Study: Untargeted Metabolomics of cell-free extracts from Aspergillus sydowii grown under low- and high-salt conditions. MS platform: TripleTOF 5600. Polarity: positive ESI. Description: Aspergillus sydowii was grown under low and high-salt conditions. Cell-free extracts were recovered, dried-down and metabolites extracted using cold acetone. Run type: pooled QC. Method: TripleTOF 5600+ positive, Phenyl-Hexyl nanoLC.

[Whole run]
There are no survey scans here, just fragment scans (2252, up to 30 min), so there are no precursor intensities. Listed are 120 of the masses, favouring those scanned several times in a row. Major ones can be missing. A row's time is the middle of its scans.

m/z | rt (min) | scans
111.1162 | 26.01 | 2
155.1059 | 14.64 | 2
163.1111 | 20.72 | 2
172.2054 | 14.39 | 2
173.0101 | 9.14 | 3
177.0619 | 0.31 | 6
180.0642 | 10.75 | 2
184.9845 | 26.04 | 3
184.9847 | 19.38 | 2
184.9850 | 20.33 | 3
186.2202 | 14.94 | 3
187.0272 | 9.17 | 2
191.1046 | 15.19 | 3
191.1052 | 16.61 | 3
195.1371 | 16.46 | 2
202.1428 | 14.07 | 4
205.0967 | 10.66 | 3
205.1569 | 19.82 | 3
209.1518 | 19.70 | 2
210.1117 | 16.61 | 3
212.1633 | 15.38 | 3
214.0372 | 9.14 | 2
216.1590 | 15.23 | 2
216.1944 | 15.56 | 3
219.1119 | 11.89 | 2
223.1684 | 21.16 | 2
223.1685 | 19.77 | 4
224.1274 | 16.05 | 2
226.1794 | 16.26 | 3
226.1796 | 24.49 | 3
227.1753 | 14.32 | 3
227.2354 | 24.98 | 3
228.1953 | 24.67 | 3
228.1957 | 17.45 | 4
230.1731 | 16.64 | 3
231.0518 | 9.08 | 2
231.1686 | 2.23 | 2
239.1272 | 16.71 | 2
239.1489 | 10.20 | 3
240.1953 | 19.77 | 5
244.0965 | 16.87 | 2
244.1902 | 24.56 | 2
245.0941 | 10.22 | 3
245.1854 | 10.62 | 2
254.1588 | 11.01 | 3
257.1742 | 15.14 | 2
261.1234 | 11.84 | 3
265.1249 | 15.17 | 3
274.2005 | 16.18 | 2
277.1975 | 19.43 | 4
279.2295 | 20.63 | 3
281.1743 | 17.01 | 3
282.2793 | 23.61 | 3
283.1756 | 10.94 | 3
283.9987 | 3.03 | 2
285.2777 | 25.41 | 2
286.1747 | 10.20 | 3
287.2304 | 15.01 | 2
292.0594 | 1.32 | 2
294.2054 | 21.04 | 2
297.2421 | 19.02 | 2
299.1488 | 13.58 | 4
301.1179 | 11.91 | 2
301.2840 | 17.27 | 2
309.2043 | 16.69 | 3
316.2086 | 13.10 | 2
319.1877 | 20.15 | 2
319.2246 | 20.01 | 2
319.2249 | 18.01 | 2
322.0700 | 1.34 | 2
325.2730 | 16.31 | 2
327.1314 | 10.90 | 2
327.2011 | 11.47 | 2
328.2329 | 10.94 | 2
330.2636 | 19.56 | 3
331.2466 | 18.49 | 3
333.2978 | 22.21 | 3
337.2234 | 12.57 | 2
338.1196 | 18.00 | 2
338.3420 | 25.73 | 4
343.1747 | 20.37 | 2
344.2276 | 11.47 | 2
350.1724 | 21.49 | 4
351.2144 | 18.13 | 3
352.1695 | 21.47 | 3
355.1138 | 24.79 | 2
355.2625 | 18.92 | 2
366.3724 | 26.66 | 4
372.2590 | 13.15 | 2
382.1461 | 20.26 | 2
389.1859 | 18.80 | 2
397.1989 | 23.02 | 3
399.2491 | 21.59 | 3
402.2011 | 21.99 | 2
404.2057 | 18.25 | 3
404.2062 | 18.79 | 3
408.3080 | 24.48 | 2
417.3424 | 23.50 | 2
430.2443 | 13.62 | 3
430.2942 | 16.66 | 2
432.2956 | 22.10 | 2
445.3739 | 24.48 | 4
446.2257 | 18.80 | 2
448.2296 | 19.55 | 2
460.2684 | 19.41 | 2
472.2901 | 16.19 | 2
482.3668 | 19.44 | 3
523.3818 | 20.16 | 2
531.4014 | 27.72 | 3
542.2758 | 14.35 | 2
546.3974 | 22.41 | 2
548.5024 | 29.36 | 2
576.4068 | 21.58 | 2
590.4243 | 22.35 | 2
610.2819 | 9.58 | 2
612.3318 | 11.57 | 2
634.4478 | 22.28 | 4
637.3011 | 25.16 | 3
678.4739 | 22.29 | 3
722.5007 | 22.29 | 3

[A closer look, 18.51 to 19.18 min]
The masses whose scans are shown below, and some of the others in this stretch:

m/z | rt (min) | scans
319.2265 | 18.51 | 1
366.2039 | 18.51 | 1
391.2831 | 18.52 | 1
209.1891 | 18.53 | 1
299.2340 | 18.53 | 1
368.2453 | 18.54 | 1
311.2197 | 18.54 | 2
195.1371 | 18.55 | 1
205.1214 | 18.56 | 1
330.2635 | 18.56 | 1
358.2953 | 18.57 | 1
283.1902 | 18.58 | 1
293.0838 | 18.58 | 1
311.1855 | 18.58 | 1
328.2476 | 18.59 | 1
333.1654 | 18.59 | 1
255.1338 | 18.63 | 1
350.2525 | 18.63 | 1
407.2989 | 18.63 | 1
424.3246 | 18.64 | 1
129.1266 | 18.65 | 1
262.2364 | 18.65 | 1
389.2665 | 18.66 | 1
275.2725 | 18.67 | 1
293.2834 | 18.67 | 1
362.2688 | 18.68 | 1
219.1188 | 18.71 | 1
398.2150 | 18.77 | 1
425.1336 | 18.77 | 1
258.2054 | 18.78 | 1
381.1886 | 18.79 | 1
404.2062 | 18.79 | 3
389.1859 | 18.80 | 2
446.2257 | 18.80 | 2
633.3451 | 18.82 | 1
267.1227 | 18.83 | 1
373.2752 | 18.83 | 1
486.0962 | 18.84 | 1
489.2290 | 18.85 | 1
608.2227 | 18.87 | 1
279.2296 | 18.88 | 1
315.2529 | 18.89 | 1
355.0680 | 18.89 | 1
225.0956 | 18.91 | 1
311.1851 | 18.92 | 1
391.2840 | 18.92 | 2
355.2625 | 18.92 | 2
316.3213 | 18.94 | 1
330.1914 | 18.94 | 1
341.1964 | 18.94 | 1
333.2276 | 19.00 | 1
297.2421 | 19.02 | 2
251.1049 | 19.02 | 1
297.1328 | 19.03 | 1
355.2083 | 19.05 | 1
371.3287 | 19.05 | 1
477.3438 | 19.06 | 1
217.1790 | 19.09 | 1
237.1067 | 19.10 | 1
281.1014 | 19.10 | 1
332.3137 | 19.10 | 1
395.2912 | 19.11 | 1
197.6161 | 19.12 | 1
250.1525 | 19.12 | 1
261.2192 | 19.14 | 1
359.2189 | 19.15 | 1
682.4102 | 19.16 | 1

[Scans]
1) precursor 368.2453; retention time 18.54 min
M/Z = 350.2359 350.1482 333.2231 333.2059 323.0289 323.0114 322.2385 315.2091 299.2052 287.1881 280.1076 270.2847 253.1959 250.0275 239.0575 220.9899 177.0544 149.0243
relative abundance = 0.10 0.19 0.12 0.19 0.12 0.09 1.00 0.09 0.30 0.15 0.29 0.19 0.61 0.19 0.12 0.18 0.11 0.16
The ion is C20H34NO5+. This scan alone may not settle the call. (p = 0.90).
Peaks: 149.0243 = C8H5O3+; 177.0544 = C10H9O3+; 253.1959 = C19H25+; 322.2385 = C19H32NO3+ loss of CH2O2; 333.2059 = C20H29O4+ loss of H2O + NH3

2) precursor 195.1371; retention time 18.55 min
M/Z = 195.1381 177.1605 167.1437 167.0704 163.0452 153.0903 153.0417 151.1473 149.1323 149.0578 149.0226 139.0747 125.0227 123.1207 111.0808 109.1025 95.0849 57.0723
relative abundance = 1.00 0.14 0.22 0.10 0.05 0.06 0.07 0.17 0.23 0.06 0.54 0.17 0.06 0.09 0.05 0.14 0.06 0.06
The ion is C12H19O2+. This scan alone may not settle the call.

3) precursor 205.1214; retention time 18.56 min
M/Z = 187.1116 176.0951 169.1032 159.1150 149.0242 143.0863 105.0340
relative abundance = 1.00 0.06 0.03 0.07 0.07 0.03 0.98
Likely formula C13H16O2 ([M+H]+, ion C13H17O2+). (p = 0.98).
Peaks: 105.0340 = C7H5O+; 187.1116 = C13H15O+ loss of H2O
Ranked candidates for C13H16O2 [M+H]+: 32% (1-hydroxycyclohexyl)-phenylmethanone, O=C(c1ccccc1)C1(O)CCCCC1; 3% (2-hydroxycyclohexyl)-phenylmethanone, O=C(c1ccccc1)C1CCCCC1O; 65% something else

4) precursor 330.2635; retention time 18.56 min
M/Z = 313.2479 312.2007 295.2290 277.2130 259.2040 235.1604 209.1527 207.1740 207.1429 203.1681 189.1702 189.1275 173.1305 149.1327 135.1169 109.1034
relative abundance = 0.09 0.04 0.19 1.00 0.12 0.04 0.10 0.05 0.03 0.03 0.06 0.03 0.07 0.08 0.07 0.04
The ion is C18H36NO4+. Much of the strong signal is not assigned to this ion.

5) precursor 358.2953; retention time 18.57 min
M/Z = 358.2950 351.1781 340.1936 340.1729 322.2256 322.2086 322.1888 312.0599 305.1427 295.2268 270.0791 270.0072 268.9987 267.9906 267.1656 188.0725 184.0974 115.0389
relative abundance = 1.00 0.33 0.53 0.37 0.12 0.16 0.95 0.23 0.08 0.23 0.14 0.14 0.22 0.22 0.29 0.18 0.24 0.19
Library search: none. Formula: undetermined. Low-mass fragments fit 115.0389 C5H7O3+.

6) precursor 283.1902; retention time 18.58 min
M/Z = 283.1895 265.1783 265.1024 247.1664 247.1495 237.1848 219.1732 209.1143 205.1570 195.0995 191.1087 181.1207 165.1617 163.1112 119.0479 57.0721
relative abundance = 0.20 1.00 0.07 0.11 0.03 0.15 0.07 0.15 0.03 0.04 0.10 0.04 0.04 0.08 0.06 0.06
Likely formula C16H26O4 ([M+H]+, ion C16H27O4+). (p = 0.85).
Peaks: 119.0479 = C8H7O+; 163.1112 = C11H15O+; 219.1732 = C15H23O+ loss of CH2O2 + H2O; 237.1848 = C15H25O2+ loss of CH2O2; 265.1783 = C16H25O3+ loss of H2O; 283.1895 = C16H27O4+ (precursor)

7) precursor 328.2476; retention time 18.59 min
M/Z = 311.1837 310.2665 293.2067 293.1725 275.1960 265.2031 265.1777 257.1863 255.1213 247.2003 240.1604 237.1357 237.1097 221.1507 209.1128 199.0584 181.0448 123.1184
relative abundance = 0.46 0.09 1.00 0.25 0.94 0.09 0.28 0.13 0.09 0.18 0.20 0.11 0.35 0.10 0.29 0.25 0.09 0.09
Best ion formula, uncertain: C18H34NO4+. Much of the strong signal is not assigned to this ion.

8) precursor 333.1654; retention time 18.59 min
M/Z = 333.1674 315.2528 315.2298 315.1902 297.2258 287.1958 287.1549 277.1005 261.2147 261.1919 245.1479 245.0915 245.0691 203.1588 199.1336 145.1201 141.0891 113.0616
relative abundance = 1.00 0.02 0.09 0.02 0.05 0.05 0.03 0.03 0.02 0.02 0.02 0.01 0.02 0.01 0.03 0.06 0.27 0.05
Best ion formula, uncertain: C17H26NaO5+. Another ion of the same compound would help confirm this.

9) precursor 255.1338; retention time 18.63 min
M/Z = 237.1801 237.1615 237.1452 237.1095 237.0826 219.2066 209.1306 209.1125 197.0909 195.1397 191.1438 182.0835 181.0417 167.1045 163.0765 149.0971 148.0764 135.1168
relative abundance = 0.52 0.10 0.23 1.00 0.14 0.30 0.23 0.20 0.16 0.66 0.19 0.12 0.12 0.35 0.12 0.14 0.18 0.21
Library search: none. Formula: undetermined. Low-mass fragments fit 149.0971 C10H13O+, 135.1168 C10H15+.

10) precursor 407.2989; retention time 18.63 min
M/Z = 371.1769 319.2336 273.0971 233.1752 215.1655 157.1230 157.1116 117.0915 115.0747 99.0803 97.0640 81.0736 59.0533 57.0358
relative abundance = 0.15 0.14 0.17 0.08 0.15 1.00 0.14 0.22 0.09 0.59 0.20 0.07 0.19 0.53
Likely formula C21H42O7 ([M+H]+, ion C21H43O7+). (p = 0.91). Class: Organooxygen compounds.
Peaks: 97.0640 = C6H9O+; 99.0803 = C6H11O+; 115.0747 = C6H11O2+; 117.0915 = C6H13O2+; 157.1230 = C9H17O2+; 215.1655 = C12H23O3+; 233.1752 = C12H25O4+
Ranked candidates: 45% C=CCOCC(C)OCC(C)OCC(C)OCC(C)OCC(C)OCC(C)O as [M+H]+; 15% PPG (7), CC(O)COC(C)COC(C)COC(C)COC(C)COC(C)COC(C)CO as [M+H-H2O]+; 4% C=CCOC(C)COC(C)COC(C)COC(C)COC(C)COC(C)CO as [M+H]+ (in silico); 36% something else

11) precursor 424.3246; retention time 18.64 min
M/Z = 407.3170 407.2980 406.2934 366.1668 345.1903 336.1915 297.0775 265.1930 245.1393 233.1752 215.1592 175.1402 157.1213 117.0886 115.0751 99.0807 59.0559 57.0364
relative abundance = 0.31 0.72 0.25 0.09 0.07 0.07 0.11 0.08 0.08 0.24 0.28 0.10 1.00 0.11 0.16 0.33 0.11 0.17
Appears at about the same time as scan 10, and together they fit one molecule, C21H42O7, as [M+H]+ there and [M+NH4]+ here. So this ion is probably C21H46NO7+.
Peaks: 99.0807 = C6H11O+; 115.0751 = C6H11O2+; 157.1213 = C9H17O2+; 233.1752 = C12H25O4+; 407.2980 = C21H43O7+ loss of NH3
Ranked candidates for C21H42O7 [M+NH4]+: 44% C=CCOCC(C)OCC(C)OCC(C)OCC(C)OCC(C)OCC(C)O; 3% 1,5,9,13,17,21,25-heptaoxacyclooctacosane, C1COCCCOCCCOCCCOCCCOCCCOCCCOC1; 53% something else

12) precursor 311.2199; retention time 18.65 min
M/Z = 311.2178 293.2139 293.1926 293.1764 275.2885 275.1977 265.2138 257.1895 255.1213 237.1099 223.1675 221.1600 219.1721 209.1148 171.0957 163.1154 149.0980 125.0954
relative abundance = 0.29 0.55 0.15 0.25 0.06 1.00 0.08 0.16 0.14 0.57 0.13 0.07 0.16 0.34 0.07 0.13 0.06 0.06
The ion is C18H31O4+. This scan alone may not settle the call.

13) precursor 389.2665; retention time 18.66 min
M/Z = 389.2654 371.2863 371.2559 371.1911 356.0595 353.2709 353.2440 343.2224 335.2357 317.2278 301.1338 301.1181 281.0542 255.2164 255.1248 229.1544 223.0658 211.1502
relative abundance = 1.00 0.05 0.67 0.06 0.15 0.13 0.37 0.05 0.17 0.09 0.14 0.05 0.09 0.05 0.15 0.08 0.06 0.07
Likely formula C24H36O4 ([M+H]+, ion C24H37O4+).

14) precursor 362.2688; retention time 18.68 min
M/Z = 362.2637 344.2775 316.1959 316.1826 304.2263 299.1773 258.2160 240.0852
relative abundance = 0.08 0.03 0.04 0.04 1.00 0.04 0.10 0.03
Best ion formula, uncertain: C22H36NO3+. (p = 0.89).
Peaks: 304.2263 = C19H30NO2+ loss of C3H6O

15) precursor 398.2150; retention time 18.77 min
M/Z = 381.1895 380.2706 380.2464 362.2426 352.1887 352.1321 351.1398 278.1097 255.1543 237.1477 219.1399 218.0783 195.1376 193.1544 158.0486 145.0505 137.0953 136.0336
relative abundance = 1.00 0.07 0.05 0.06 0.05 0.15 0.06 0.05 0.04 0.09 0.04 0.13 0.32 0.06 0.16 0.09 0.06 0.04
Best ion formula, uncertain: C20H32NO7+. (p = 0.58).
Peaks: 137.0953 = C9H13O+; 145.0505 = C6H9O4+; 195.1376 = C12H19O2+; 237.1477 = C14H21O3+; 381.1895 = C20H29O7+ loss of NH3

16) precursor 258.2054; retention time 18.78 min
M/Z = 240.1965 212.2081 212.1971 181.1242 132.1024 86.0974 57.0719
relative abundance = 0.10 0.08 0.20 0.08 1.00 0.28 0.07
Likely formula C14H27NO3 ([M+H]+, ion C14H28NO3+). (p = 0.96).
Peaks: 86.0974 = C5H12N+; 132.1024 = C6H14NO2+; 240.1965 = C14H26NO2+ loss of H2O
Ranked candidates for C14H27NO3 [M+H]+: 14% Leu-C8:0, CCCCCCCC(=O)NC(CC(C)C)C(=O)O; 6% 3-methyl-2-(octanoylamino)pentanoic acid, CCCCCCCC(=O)NC(C(=O)O)C(C)CC (in silico); 80% something else

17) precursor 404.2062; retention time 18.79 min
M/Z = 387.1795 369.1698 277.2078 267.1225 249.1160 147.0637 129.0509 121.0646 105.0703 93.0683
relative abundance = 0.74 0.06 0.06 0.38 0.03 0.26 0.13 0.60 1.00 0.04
Likely formula C22H26O6 ([M+NH4]+, ion C22H30NO6+). (p = 0.99).
Peaks: 105.0703 = C8H9+; 121.0646 = C8H9O+; 267.1225 = C14H19O5+; 369.1698 = C22H25O5+ loss of H2O + NH3; 387.1795 = C22H27O6+ loss of NH3
Ranked candidates for C22H26O6 [M+NH4]+: 47% Cc1ccc(C2OC3COC(c4ccc(C)cc4)OC3C(C(O)CO)O2)cc1; 6% Cc1cccc(C2OC3COC(c4cccc(C)c4)OC3C(C(O)CO)O2)c1; 5% Cc1ccccc1C1OC2COC(c3ccccc3C)OC2C(C(O)CO)O1; 4% Cc1ccc(C2OCC(C3OC(c4ccc(C)cc4)OC3C(O)CO)O2)cc1; 38% something else

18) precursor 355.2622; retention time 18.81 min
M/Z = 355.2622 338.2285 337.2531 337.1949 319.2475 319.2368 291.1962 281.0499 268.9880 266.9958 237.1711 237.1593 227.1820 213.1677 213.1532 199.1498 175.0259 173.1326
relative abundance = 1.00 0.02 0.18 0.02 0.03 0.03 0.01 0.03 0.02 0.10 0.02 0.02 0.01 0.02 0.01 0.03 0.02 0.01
The ion is C24H35O2+. (p = 0.95).
Peaks: 173.1326 = C13H17+; 199.1498 = C15H19+; 337.2531 = C24H33O+ loss of H2O; 355.2622 = C24H35O2+ (precursor)

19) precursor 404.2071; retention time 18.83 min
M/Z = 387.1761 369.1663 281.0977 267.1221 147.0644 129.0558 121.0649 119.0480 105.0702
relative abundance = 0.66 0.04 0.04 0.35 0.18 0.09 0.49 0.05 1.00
Likely formula C22H26O6 ([M+NH4]+, ion C22H30NO6+). (p = 0.99).
Peaks: 105.0702 = C8H9+; 119.0480 = C8H7O+; 121.0649 = C8H9O+; 129.0558 = C6H9O3+; 147.0644 = C6H11O4+; 267.1221 = C14H19O5+
Ranked candidates for C22H26O6 [M+NH4]+: 47% Cc1ccc(C2OC3COC(c4ccc(C)cc4)OC3C(C(O)CO)O2)cc1; 6% Cc1cccc(C2OC3COC(c4cccc(C)c4)OC3C(C(O)CO)O2)c1; 5% Cc1ccccc1C1OC2COC(c3ccccc3C)OC2C(C(O)CO)O1; 4% Cc1ccc(C2OCC(C3OC(c4ccc(C)cc4)OC3C(O)CO)O2)cc1; 38% something else

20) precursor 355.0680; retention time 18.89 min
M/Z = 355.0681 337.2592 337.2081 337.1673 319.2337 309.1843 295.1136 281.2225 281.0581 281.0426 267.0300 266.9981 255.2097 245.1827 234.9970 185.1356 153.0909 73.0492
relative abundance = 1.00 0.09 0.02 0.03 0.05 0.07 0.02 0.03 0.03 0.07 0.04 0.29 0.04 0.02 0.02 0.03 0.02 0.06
Reads as siloxane background ion. This scan alone may not settle the call. (p = 0.93)

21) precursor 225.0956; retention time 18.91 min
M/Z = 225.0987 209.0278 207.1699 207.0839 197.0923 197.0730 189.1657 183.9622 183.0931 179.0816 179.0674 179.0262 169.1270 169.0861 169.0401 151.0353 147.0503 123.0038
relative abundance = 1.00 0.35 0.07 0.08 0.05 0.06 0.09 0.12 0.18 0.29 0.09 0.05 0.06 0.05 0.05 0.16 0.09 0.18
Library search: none. Formula: undetermined. Mass differences fit C6H6 to 147.0503.

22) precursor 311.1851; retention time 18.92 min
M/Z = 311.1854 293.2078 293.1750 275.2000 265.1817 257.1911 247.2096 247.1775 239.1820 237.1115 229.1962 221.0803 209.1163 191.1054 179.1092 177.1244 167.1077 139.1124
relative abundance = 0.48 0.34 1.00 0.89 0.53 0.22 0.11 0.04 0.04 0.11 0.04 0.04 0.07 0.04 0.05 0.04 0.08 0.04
Best ion formula, uncertain: C17H27O5+. The call may need more than this one scan. (p = 0.64).
Peaks: 167.1077 = C10H15O2+; 191.1054 = C12H15O2+; 209.1163 = C12H17O3+; 237.1115 = C13H17O4+ loss of C4H10O; 265.1817 = C16H25O3+ loss of CH2O2; 293.1750 = C17H25O4+ loss of H2O; 311.1854 = C17H27O5+ (precursor)

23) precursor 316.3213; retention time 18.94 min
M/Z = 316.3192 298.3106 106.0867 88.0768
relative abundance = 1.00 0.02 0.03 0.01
The ion is C19H42NO2+. (p = 1.00).
Peaks: 298.3106 = C19H40NO+ loss of H2O; 316.3192 = C19H42NO2+ (precursor)

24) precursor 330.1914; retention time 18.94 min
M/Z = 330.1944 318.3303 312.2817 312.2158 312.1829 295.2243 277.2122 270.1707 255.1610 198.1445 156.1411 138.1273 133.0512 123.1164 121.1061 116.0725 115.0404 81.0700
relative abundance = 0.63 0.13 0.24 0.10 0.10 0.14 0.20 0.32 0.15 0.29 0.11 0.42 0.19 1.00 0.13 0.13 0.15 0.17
Likely formula C16H27NO6 ([M+H]+, ion C16H28NO6+). (p = 0.95).
Peaks: 81.0700 = C6H9+; 123.1164 = C9H15+; 138.1273 = C9H16N+; 255.1610 = C14H23O4+ loss of C2H5NO2; 270.1707 = C14H24NO4+ loss of C2H4O2; 312.1829 = C16H26NO5+ loss of H2O; 330.1944 = C16H28NO6+ (precursor)

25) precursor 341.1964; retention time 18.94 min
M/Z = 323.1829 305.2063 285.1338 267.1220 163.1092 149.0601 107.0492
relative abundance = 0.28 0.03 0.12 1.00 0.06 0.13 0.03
The ion is C18H29O6+. (p = 1.00).
Peaks: 149.0601 = C9H9O2+; 267.1220 = C14H19O5+ loss of C4H10O; 285.1338 = C14H21O6+ loss of C4H8; 323.1829 = C18H27O5+ loss of H2O

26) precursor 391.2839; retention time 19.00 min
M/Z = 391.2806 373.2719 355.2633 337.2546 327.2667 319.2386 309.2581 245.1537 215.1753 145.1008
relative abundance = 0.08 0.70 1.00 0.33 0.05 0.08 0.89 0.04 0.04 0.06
C24H38O4, seen as [M+H]+. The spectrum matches 12-Ketolithocholic acid, CC(CCC(=O)O)C1CCC2C3CCC4CC(O)CCC4(C)C3CC(=O)C12C (MSI level 2).
Peaks: 145.1008 = C11H13+; 245.1537 = C16H21O2+; 309.2581 = C23H33+; 327.2667 = C23H35O+ loss of CH2O2 + H2O; 337.2546 = C24H33O+ loss of 3 H2O; 355.2633 = C24H35O2+ loss of 2 H2O; 373.2719 = C24H37O3+ loss of H2O; 391.2806 = C24H39O4+ (precursor)

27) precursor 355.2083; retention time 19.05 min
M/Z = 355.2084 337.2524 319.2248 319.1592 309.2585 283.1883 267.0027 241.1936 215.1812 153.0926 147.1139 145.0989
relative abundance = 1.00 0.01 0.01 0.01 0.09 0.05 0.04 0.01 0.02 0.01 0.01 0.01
Best ion formula, uncertain: C17H32NaO6+. Another ion of the same compound would help confirm this.

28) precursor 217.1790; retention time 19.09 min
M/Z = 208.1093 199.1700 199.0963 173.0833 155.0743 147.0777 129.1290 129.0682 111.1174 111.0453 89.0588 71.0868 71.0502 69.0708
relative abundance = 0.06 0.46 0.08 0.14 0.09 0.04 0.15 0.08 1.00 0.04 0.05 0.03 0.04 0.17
Likely formula C12H24O3 ([M+H]+, ion C12H25O3+). (p = 0.94).
Peaks: 69.0708 = C5H9+; 71.0502 = C4H7O+; 111.1174 = C8H15+; 199.1700 = C12H23O2+ loss of H2O
Ranked candidates for C12H24O3 [M+H]+: 20% CC(C)C(=O)OCC(C)(C)C(O)C(C)C; 3% 3-hydroxy-2,4,4-trimethylpentyl 2-methylpropanoate, CC(C)C(=O)OCC(C)C(O)C(C)(C)C; 3% Propanoic acid, 2-methyl-, 2-ethyl-3-hydroxyhexyl ester, CCCC(O)C(CC)COC(=O)C(C)C; 74% something else

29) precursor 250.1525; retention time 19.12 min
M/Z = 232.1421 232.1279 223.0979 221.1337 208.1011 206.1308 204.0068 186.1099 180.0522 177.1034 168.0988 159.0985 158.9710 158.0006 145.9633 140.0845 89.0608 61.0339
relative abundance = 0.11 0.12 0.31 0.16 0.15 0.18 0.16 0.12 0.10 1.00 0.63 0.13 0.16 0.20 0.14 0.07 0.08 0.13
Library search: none. Formula: undetermined. Mass differences fit H2O to 232.1421. Low-mass fragments fit 89.0608 C4H9O2+.

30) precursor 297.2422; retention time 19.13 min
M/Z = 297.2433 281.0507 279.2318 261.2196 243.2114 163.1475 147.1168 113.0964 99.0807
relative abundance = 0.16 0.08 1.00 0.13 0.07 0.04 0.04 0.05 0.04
The ion is C18H33O3+. (p = 1.00).
Peaks: 113.0964 = C7H13O+; 147.1168 = C11H15+; 163.1475 = C12H19+; 243.2114 = C18H27+ loss of 3 H2O; 261.2196 = C18H29O+ loss of 2 H2O; 279.2318 = C18H31O2+ loss of H2O; 297.2433 = C18H33O3+ (precursor)

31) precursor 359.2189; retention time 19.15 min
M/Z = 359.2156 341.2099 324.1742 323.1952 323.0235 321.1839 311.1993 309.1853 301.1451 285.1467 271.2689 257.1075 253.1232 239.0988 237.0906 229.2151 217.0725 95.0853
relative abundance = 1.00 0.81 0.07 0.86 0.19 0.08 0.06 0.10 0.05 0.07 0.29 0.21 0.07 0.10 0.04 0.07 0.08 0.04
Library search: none. Formula: undetermined. Mass differences fit H2O to 341.2099. Low-mass fragments fit 95.0853 C7H11+.

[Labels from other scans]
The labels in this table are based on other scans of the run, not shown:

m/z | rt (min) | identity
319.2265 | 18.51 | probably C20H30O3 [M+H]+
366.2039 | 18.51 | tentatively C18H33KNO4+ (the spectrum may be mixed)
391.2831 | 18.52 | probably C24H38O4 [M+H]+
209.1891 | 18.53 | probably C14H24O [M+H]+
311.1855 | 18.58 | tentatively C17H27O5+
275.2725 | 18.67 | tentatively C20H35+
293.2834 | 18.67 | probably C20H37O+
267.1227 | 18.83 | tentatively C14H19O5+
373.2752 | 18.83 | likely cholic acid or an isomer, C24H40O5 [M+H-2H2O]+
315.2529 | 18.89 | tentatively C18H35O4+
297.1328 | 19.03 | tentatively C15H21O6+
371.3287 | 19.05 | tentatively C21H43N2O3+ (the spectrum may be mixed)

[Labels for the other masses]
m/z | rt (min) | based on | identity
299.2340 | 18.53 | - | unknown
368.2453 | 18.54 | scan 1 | probably C20H34NO5+
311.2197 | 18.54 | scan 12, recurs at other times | probably C18H31O4+ (perhaps background, or a peak's tail)
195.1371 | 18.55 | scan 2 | probably C12H19O2+
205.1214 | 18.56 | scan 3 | probably C13H16O2 [M+H]+
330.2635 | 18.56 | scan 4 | probably C18H36NO4+ (the spectrum may be mixed)
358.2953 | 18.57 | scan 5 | unknown
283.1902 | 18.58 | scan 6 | probably C16H26O4 [M+H]+
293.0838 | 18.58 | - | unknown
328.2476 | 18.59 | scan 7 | tentatively C18H34NO4+ (the spectrum may be mixed)
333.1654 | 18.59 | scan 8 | tentatively C17H26NaO5+
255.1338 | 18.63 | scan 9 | unknown
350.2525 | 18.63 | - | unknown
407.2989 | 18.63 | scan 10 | probably C21H42O7 [M+H]+
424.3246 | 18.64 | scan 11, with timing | probably [M+NH4]+ of the molecule that gives 407.2989 (C21H42O7)
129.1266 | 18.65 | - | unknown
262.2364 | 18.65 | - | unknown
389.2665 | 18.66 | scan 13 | probably C24H36O4 [M+H]+
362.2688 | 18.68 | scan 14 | tentatively C22H36NO3+
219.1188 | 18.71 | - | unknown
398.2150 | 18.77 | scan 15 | tentatively C20H32NO7+
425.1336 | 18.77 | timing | probably [M+K]+ of the molecule that gives 404.2062 (C22H26O6)
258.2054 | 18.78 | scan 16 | probably C14H27NO3 [M+H]+
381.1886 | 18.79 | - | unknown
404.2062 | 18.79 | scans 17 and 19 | probably C22H26O6 [M+NH4]+
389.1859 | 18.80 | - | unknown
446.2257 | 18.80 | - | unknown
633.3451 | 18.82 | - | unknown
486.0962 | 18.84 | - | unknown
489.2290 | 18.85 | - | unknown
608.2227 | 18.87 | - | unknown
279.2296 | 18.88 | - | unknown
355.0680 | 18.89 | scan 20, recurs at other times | probably a siloxane background ion (perhaps background, or a peak's tail)
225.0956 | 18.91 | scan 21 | unknown
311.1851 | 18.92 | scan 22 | tentatively C17H27O5+
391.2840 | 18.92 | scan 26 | putatively 12-Ketolithocholic acid, C24H38O4 [M+H]+
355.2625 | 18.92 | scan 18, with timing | probably [M+H-2H2O]+ of the molecule that gives 391.2840 (putatively 12-Ketolithocholic acid)
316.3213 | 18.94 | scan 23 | C19H42NO2+
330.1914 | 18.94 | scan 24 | probably C16H27NO6 [M+H]+
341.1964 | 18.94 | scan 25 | C18H29O6+
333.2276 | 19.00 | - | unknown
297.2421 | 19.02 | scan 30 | C18H33O3+
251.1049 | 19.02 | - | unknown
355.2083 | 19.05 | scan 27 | tentatively C17H32NaO6+
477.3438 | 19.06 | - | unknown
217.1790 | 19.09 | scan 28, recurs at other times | probably C12H24O3 [M+H]+ (perhaps background, or a peak's tail)
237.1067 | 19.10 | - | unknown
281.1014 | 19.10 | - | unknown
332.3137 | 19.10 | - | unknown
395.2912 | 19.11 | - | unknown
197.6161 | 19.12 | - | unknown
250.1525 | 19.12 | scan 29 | unknown
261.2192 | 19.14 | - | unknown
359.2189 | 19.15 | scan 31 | unknown
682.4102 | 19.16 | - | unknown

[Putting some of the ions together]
- At 18.63 min, 2 masses probably come from one molecule, C21H42O7: 407.2989 [M+H]+ and 424.3246 [M+NH4]+.
- At 18.79 min, 2 masses probably come from one molecule, C22H26O6: 404.2062 [M+NH4]+ and 425.1336 [M+K]+.
- At 18.92 min, 2 masses probably come from one molecule, putatively 12-Ketolithocholic acid (C24H38O4): 391.2840 [M+H]+ and 355.2625 [M+H-2H2O]+.